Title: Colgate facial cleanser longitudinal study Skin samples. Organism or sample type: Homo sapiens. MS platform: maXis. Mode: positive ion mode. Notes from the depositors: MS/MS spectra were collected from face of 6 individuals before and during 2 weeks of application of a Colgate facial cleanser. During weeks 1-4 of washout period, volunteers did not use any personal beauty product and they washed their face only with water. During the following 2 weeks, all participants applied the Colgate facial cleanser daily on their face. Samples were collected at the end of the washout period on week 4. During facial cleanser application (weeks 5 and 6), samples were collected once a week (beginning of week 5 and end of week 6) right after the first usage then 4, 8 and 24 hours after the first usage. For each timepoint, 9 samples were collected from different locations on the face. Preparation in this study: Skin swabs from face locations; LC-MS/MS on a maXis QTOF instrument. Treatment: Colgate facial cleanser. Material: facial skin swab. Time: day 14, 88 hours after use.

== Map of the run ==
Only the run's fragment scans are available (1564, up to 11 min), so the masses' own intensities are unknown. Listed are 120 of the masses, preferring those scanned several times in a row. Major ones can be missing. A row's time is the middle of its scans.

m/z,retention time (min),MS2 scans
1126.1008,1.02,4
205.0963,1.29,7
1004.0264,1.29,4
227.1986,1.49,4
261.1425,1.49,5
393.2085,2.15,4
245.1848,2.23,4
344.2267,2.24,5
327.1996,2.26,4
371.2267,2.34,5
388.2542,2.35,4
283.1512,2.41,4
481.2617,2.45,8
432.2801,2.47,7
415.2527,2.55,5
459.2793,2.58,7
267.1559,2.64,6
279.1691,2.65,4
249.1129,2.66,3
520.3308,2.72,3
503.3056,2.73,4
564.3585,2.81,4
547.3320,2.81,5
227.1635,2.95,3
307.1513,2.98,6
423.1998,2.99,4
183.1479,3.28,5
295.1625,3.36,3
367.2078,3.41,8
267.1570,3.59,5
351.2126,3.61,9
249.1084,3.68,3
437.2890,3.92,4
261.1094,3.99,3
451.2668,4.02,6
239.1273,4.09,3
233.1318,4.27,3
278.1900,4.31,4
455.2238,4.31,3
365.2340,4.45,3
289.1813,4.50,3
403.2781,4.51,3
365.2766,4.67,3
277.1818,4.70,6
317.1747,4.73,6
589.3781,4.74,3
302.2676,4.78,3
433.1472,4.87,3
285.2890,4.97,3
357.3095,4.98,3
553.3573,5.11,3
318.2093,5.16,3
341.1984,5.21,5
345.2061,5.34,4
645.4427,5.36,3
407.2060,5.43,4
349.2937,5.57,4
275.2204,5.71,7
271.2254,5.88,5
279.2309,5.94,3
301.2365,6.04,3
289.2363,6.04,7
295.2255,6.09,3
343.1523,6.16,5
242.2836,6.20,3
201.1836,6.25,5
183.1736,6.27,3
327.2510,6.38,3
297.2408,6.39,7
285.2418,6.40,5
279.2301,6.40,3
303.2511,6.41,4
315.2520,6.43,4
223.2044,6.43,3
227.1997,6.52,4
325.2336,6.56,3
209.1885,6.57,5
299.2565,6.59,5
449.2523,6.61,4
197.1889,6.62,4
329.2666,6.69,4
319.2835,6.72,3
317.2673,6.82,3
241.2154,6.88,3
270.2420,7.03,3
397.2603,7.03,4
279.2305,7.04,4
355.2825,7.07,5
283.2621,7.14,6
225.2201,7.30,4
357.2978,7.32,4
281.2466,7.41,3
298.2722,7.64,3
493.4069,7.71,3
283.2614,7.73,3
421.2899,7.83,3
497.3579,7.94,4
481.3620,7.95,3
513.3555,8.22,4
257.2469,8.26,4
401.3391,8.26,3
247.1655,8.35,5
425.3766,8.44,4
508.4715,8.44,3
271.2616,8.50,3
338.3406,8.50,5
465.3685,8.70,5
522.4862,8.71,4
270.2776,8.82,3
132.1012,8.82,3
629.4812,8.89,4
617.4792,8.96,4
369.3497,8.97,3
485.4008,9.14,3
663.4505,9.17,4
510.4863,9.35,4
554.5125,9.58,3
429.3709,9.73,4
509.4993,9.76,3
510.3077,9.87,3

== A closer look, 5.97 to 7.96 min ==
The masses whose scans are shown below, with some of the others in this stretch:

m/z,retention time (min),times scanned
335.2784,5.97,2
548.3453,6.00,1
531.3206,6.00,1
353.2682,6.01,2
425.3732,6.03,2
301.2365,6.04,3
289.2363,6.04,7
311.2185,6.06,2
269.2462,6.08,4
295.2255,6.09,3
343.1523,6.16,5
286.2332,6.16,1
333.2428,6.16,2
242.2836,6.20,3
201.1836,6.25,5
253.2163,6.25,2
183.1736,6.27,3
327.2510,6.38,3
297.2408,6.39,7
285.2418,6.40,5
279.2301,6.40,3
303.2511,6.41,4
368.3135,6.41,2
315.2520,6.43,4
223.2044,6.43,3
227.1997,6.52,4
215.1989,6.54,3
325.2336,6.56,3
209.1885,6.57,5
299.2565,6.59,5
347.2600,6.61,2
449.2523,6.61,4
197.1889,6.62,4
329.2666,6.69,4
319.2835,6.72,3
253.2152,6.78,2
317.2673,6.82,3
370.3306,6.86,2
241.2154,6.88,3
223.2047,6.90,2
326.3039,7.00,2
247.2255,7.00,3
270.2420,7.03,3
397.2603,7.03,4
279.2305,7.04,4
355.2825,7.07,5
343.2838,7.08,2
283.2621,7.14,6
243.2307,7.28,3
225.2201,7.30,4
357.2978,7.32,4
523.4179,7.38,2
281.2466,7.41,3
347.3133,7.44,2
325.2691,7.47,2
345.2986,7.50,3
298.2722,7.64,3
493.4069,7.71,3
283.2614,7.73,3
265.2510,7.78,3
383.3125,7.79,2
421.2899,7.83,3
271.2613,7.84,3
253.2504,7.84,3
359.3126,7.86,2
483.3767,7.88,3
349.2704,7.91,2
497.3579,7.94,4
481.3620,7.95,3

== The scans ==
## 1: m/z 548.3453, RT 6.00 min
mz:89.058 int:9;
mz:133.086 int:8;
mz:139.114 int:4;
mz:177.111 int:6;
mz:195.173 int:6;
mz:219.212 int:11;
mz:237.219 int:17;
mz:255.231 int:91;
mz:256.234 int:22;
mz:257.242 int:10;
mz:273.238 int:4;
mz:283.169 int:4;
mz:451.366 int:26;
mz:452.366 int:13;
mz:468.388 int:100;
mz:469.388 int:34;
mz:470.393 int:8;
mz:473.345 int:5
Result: Tentative composition C24H54NO10S+. This scan alone may not settle the call.

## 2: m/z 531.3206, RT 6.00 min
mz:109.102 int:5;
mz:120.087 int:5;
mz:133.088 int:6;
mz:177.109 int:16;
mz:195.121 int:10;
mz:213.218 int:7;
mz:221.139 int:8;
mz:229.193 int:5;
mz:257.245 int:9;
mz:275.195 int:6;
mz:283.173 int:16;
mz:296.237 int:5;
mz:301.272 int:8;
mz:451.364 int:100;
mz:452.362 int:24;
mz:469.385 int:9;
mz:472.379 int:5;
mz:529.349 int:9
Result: Tentative composition C24H51O10S+. This scan alone may not settle the call. Confidence 0.73.
Peak formulas, by exact mass: m/z 451.364 C24H51O7+ (loss of SO3); m/z 301.272 C18H37O3+; m/z 257.245 C16H33O2+; m/z 229.193 C17H25+; m/z 221.139 C10H21O5+; m/z 109.102 C8H13+
Structure candidates for C24H50O10S [M+H]+, most likely first: CCCCCCCCCCCCOCCOCCOCCOCCOCCOCCOS(=O)(=O)O 0.24; not listed 0.76

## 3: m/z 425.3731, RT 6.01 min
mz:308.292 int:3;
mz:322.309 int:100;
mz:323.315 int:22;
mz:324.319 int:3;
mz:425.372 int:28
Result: Tentatively CCCCCCCCC=CCCCCCCCC(=O)NCCC[N+](C)(C)CC(=O)[O-] or a related isomer (C25H48N2O3, [M+H]+). Confidence 0.69.
Peak formulas, by exact mass: m/z 425.372 precursor; m/z 322.309 C21H40NO+ (loss of C4H9NO2)

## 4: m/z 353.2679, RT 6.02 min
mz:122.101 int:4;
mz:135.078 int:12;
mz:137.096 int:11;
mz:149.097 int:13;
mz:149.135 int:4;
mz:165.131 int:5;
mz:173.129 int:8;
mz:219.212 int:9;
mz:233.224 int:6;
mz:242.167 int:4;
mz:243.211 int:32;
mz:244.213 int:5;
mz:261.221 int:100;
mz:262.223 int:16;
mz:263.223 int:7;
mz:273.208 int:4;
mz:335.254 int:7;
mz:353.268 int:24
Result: C21H37O4+; most likely C21H36O4 as [M+H]+. No structure assigned. Confidence 0.84.
Peak formulas, by exact mass: m/z 353.268 precursor; m/z 261.221 C18H29O+ (loss of C3H8O3); m/z 243.211 C18H27+; m/z 149.097 C10H13O+; m/z 137.096 C9H13O+

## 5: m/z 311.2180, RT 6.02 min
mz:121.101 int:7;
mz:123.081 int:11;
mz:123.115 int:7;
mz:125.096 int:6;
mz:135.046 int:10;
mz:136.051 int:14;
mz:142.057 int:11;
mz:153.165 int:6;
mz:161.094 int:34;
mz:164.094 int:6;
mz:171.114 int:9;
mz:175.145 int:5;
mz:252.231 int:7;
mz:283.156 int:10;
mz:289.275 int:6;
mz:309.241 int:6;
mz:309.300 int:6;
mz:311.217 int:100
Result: Tentative composition C16H32NaO4+. This ion alone may not settle the call.

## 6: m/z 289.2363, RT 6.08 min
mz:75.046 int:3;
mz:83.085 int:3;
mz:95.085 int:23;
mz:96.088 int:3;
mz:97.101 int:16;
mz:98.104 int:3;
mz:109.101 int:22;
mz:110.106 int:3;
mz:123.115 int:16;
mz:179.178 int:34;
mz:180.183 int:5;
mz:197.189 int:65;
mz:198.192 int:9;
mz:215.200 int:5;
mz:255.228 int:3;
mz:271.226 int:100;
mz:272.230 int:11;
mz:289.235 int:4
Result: A weak lead: MG 13:0, C16H32O4, [M+H]+. Confidence 0.61.
Peak formulas, by exact mass: m/z 289.235 precursor; m/z 271.226 C16H31O3+ (loss of H2O); m/z 215.200 C13H27O2+ (loss of C3H6O2); m/z 197.189 C13H25O+ (loss of C3H8O3); m/z 179.178 C13H23+; m/z 123.115 C9H15+; m/z 109.101 C8H13+; m/z 97.101 C7H13+ (loss of C9H20O4); m/z 95.085 C7H11+

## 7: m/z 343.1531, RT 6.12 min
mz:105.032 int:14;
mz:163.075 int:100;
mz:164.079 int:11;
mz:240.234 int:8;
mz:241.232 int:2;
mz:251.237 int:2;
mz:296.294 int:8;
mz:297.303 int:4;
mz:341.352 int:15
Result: [M+H]+ of C20H22O5; probably Di(propylene glycol) dibenzoate, CC(COCC(C)OC(=O)c1ccccc1)OC(=O)c1ccccc1 or a near isomer. This scan alone may not settle the call. Confidence 0.70.
Peak formulas, by exact mass: m/z 163.075 C10H11O2+ (loss of C10H12O3); m/z 105.032 C7H5O+
Structure candidates for C20H22O5 [M+H]+, most likely first: Di(propylene glycol) dibenzoate, CC(COCC(C)OC(=O)c1ccccc1)OC(=O)c1ccccc1 0.47; 2-(2-benzoyloxypropoxy)propyl benzoate, CC(COC(=O)c1ccccc1)OCC(C)OC(=O)c1ccccc1 0.07; 3-(3-benzoyloxypropoxy)propyl benzoate, O=C(OCCCOCCCOC(=O)c1ccccc1)c1ccccc1 0.05; not listed 0.41

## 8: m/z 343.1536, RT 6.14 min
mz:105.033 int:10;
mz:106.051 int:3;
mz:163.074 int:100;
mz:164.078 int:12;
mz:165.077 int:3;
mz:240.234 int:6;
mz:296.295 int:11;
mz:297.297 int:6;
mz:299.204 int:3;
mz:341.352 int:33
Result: [M+H]+ of C20H22O5, probably Di(propylene glycol) dibenzoate, CC(COCC(C)OC(=O)c1ccccc1)OC(=O)c1ccccc1. Confidence 0.83.
Peak formulas, by exact mass: m/z 163.074 C10H11O2+ (*CC(C)OC(=O)c1ccccc1); m/z 105.033 C7H5O+ benzoyl
Structure candidates for C20H22O5 [M+H]+, most likely first: Di(propylene glycol) dibenzoate, CC(COCC(C)OC(=O)c1ccccc1)OC(=O)c1ccccc1 0.83; 2-(2-benzoyloxypropoxy)propyl benzoate, CC(COC(=O)c1ccccc1)OCC(C)OC(=O)c1ccccc1 0.06; not listed 0.11

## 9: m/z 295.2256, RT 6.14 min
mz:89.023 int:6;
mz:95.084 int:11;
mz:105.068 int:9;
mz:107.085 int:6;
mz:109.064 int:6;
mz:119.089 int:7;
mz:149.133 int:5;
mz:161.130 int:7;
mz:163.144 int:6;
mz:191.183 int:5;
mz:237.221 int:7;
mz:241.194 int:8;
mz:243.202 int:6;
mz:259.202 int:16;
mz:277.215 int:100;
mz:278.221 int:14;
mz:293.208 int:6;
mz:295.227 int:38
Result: C18H31O3+; most likely C18H30O3 as [M+H]+. No structure assigned. Confidence 0.78.
Peak formulas, by exact mass: m/z 295.227 precursor; m/z 277.215 C18H29O2+ (loss of H2O); m/z 241.194 C18H25+ (loss of 3 H2O); m/z 237.221 C16H29O+ (loss of C2H2O2); m/z 149.133 C11H17+ (loss of C7H14O3); m/z 109.064 C7H9O+ (loss of C11H22O2); m/z 107.085 C8H11+ (loss of C10H20O3); m/z 95.084 C7H11+; m/z 89.023 C3H5O3+

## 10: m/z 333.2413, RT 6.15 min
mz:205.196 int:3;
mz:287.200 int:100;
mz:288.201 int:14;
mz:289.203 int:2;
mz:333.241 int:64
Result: Tentative composition C21H33O3+. Confidence 0.69.
Peak formulas, by exact mass: m/z 333.241 precursor; m/z 287.200 C19H27O2+ (loss of C2H6O)

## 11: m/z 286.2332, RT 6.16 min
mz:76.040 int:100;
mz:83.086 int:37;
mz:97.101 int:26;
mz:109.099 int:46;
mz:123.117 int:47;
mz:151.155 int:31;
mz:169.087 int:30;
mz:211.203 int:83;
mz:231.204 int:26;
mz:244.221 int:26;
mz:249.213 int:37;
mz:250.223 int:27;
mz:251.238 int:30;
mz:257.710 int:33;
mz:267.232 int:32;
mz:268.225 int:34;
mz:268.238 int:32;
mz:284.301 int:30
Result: Mass differences fit C2H5NO2 to 211.203. By mass alone: 123.117 C9H15+, 97.101 C7H13+, 83.086 C6H11+, 76.040 C2H6NO2+. Formula: undetermined. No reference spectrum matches.

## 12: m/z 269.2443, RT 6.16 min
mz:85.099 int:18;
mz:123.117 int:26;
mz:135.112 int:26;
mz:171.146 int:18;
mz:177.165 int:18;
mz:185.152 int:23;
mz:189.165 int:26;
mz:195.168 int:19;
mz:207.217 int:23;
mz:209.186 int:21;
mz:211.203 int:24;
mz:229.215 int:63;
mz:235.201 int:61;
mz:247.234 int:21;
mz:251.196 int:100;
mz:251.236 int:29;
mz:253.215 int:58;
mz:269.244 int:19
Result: Formula: undetermined. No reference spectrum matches.

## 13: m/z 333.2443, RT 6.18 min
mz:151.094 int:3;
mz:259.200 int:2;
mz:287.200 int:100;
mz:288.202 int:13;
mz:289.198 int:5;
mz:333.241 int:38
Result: Formula candidates: C21H33O3+, score 0.25. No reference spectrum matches.

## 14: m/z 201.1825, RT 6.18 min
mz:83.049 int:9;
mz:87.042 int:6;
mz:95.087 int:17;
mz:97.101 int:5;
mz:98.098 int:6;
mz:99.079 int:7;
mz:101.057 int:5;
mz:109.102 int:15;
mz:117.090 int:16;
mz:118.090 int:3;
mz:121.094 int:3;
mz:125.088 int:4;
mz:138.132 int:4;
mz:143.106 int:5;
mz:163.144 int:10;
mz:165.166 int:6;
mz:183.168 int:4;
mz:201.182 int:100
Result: Formula: undetermined. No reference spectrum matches.

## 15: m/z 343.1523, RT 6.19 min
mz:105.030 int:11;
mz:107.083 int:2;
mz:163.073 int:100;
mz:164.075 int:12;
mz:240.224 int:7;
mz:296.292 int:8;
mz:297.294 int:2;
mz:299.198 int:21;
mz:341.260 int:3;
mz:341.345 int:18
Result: Composition C20H23O5+; not identified further. This scan alone may not settle the call. Much of the strong signal is not assigned to this ion.

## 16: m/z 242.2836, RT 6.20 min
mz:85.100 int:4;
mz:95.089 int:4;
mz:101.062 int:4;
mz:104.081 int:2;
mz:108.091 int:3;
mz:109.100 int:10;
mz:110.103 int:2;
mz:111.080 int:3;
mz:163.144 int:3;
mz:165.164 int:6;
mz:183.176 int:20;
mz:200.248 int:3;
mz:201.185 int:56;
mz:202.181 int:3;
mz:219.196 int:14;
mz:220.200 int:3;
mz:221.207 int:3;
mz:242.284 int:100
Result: Tentative composition C16H36N+. This scan alone may not settle the call.

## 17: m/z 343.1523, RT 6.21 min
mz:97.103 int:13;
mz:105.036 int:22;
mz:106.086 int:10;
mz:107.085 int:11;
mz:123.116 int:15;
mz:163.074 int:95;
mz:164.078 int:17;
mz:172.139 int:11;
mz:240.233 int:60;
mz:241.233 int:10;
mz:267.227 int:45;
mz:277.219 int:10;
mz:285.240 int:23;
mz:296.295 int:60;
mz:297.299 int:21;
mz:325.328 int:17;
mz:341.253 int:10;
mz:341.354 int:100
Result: Composition C20H23O5+; not identified further. This scan alone may not settle the call. Much of the strong signal is not assigned to this ion.

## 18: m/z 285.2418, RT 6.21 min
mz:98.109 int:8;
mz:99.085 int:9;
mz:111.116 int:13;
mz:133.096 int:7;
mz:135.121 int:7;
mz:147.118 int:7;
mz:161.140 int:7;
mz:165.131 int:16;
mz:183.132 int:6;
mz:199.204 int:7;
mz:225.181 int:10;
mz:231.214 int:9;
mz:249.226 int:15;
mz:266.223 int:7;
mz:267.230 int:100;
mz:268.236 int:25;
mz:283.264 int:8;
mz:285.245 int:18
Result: C17H33O3+; most likely C17H32O3 as [M+H]+. No structure assigned. Confidence 0.82.
Peak formulas, by exact mass: m/z 267.230 C17H31O2+ (loss of H2O); m/z 199.204 C13H27O+ (loss of C4H6O2); m/z 111.116 C8H15+ (loss of C9H18O3)

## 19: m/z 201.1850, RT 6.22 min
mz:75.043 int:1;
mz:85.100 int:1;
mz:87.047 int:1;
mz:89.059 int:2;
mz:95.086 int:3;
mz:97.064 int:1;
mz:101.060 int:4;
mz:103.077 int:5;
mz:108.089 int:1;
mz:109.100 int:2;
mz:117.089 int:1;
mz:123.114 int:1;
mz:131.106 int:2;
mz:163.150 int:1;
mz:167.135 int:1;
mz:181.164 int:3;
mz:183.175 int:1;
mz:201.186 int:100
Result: C12H25O2+; most likely C12H24O2 as [M+H]+. No structure assigned.

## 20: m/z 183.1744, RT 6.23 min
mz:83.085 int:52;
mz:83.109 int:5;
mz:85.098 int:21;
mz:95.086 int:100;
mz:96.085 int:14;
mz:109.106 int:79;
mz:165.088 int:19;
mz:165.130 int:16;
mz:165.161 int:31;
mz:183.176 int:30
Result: Composition C12H23O+; not identified further.

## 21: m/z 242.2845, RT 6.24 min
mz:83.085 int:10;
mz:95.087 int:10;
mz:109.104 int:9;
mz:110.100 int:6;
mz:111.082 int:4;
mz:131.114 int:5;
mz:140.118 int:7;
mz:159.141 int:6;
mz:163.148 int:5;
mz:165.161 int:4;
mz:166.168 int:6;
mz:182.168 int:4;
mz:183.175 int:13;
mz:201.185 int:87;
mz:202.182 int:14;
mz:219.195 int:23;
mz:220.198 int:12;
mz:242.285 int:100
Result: Tentative composition C16H36N+. This scan alone may not settle the call. Much of the strong signal is not assigned to this ion.

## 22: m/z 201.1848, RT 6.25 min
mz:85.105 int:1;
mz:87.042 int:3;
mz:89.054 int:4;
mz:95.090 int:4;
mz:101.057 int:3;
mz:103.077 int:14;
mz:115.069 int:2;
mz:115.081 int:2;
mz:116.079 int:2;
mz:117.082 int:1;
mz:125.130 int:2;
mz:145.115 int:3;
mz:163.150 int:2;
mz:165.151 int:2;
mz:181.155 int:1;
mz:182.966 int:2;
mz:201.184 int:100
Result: C12H25O2+; most likely C12H24O2 as [M+H]+. No structure assigned.

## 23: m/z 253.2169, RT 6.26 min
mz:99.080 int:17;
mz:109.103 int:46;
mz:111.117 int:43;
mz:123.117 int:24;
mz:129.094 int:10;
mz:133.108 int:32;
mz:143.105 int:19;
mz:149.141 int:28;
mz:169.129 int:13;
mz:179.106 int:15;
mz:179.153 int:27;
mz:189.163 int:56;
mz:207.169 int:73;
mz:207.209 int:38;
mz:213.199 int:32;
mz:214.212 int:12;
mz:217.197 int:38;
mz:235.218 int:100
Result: Mass differences fit 2 H2O to 217.197. By mass alone: 123.117 C9H15+, 111.117 C8H15+. Formula: undetermined. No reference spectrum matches.

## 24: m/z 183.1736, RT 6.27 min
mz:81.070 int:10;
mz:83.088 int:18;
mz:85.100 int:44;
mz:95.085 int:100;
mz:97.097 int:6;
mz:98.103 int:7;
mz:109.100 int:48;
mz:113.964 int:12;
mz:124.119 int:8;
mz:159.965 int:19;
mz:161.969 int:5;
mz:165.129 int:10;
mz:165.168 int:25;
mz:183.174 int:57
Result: Composition C12H23O+; not identified further. This scan alone may not settle the call. Confidence 0.94.
Peak formulas, by exact mass: m/z 183.174 precursor; m/z 109.100 C8H13+ (loss of C4H10O); m/z 95.085 C7H11+ (loss of C5H12O); m/z 85.100 C6H13+ (loss of C6H10O); m/z 81.070 C6H9+ (loss of C6H14O)
Structure candidates, most likely first: Dodecanoic acid, CCCCCCCCCCCC(=O)O as [M+H-H2O]+ 0.23; Geosmin, CC1CCCC2(C)CCCCC12O as [M+H]+ 0.05; not listed 0.72

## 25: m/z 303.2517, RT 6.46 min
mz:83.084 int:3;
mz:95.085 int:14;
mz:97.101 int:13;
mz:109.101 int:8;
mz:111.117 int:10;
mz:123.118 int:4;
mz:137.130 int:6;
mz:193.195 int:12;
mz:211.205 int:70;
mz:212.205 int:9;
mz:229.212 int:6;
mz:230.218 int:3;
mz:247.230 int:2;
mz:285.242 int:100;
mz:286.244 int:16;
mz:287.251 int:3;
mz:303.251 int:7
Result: C17H34O4, seen as [M+H]+: MG 14:0. Branching and the place of the chain on the backbone are not determined. Class: monoacylglycerol.
Peak formulas, by exact mass: m/z 303.251 precursor; m/z 285.242 C17H33O3+ (loss of H2O); m/z 211.205 C14H27O+ (loss of C3H8O3); m/z 193.195 C14H25+; m/z 123.118 C9H15+; m/z 111.117 C8H15+ (loss of C9H20O4); m/z 109.101 C8H13+; m/z 97.101 C7H13+; m/z 95.085 C7H11+

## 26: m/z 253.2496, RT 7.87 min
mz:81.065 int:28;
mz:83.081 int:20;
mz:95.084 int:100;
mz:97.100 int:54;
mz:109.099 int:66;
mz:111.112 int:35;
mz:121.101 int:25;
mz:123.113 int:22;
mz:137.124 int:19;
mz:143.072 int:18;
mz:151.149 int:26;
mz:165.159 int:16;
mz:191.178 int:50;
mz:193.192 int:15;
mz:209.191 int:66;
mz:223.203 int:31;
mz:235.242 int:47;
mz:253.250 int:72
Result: By mass alone: 97.100 C7H13+. Formula: undetermined. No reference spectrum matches.

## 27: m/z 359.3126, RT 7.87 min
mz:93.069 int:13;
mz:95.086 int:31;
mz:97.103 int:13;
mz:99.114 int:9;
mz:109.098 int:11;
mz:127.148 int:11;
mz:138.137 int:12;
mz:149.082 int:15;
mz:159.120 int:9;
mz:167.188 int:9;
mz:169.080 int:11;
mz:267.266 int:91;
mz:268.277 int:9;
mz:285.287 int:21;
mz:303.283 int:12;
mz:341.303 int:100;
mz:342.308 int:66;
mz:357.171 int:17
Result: A weak lead: MG 18:0, C21H42O4, [M+H]+. This scan alone may not settle the call. Confidence 0.60.
Peak formulas, by exact mass: m/z 341.303 C21H41O3+ (loss of H2O); m/z 267.266 C18H35O+ (loss of C3H8O3); m/z 127.148 C9H19+; m/z 95.086 C7H11+; m/z 93.069 C7H9+

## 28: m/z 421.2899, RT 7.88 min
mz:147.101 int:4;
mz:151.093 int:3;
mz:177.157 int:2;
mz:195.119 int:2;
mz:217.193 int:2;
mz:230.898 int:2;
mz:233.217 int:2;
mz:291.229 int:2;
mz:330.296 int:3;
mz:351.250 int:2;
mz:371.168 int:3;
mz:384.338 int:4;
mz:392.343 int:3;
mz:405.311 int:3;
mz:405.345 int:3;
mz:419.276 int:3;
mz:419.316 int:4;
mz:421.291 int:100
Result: Tentative composition C23H42NaO5+. This ion alone may not settle the call.

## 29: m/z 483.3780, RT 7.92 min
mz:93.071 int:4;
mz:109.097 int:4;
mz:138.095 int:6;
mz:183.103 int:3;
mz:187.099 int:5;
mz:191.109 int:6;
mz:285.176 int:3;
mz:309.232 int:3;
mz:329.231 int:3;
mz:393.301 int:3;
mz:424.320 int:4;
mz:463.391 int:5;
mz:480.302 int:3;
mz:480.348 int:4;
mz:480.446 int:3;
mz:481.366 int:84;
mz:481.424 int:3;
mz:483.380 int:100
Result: Tentative composition C30H52NaO3+. This scan alone may not settle the call.

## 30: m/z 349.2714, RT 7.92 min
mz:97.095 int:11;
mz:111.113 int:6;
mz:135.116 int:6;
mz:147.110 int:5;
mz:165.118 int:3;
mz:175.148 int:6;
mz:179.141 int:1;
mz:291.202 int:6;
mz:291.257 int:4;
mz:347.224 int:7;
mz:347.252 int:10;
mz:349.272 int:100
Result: Tentative composition C22H37O3+. This scan alone may not settle the call.

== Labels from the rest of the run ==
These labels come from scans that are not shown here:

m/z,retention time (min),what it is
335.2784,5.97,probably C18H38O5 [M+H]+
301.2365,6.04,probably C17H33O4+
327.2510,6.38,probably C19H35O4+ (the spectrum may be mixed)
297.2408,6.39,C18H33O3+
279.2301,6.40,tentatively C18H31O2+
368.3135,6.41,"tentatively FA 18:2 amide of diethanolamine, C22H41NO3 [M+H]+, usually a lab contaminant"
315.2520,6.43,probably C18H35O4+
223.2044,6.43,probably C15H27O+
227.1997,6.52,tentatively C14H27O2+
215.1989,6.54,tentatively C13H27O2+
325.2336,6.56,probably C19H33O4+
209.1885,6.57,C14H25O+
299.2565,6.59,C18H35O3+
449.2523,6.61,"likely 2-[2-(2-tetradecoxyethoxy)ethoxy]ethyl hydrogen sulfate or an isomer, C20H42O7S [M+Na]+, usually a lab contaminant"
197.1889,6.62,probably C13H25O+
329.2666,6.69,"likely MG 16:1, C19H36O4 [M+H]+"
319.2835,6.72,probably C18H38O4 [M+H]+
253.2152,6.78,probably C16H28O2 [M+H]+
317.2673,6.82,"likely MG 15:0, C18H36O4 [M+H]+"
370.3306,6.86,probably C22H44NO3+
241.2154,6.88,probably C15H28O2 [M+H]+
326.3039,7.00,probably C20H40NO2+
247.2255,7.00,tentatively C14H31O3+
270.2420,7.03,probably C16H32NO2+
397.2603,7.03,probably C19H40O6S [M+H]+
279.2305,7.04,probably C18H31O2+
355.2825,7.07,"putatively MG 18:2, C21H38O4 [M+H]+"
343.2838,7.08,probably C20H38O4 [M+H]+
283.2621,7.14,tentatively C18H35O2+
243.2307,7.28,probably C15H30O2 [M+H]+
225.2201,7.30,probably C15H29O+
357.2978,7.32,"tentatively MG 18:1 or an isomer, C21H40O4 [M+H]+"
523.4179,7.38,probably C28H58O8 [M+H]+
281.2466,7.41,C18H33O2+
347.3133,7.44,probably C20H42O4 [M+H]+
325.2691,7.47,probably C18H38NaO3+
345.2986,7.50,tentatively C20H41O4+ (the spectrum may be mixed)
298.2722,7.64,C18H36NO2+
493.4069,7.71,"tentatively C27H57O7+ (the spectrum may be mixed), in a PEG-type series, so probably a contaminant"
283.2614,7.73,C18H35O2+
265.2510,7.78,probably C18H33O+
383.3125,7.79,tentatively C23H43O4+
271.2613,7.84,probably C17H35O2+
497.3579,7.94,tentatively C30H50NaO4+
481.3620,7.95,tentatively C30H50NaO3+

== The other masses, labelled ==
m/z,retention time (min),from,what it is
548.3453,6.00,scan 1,tentatively C24H54NO10S+
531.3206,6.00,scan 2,"tentatively C24H51O10S+, in a PEG-type series, so probably a contaminant"
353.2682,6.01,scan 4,probably C21H36O4 [M+H]+
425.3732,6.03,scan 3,"tentatively CCCCCCCCC=CCCCCCCCC(=O)NCCC[N+](C)(C)CC(=O)[O-] or an isomer, C25H48N2O3 [M+H]+, usually a lab contaminant"
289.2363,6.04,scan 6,"tentatively MG 13:0, C16H32O4 [M+H]+, often an added standard"
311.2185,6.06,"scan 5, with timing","probably [M+Na]+ of the molecule that gives 289.2363 (tentatively MG 13:0), often an added standard"
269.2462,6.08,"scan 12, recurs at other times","unassigned (perhaps background, or a peak's tail)"
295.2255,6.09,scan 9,probably C18H30O3 [M+H]+
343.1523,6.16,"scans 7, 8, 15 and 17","likely Di(propylene glycol) dibenzoate or an isomer, C20H22O5 [M+H]+, usually a lab contaminant"
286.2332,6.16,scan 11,unassigned
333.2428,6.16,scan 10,tentatively C21H33O3+
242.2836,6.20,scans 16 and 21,tentatively C16H36N+
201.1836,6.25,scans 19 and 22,probably C12H24O2 [M+H]+
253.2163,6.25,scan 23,unassigned
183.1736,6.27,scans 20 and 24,probably C12H23O+
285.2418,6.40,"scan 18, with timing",probably [M+H-H2O]+ of the molecule that gives 303.2511 (putatively MG 14:0)
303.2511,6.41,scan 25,"putatively MG 14:0, C17H34O4 [M+H]+"
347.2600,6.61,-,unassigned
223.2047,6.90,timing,probably [M+H-H2O]+ of the molecule that gives 241.2154 (C15H28O2)
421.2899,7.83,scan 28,tentatively C23H42NaO5+
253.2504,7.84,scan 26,unassigned
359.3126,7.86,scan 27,"tentatively MG 18:0, C21H42O4 [M+H]+"
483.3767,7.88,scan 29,tentatively C30H52NaO3+
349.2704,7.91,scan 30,tentatively C22H37O3+

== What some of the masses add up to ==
- At 6.04 min, 2 masses probably come from one molecule, tentatively MG 13:0 (C16H32O4), often an added standard: 289.2363 [M+H]+ and 311.2185 [M+Na]+.
- At 6.41 min, 2 masses probably come from one molecule, putatively MG 14:0 (C17H34O4): 303.2511 [M+H]+ and 285.2418 [M+H-H2O]+.
- At 6.88 min, 2 masses probably come from one molecule, C15H28O2: 241.2154 [M+H]+ and 223.2047 [M+H-H2O]+.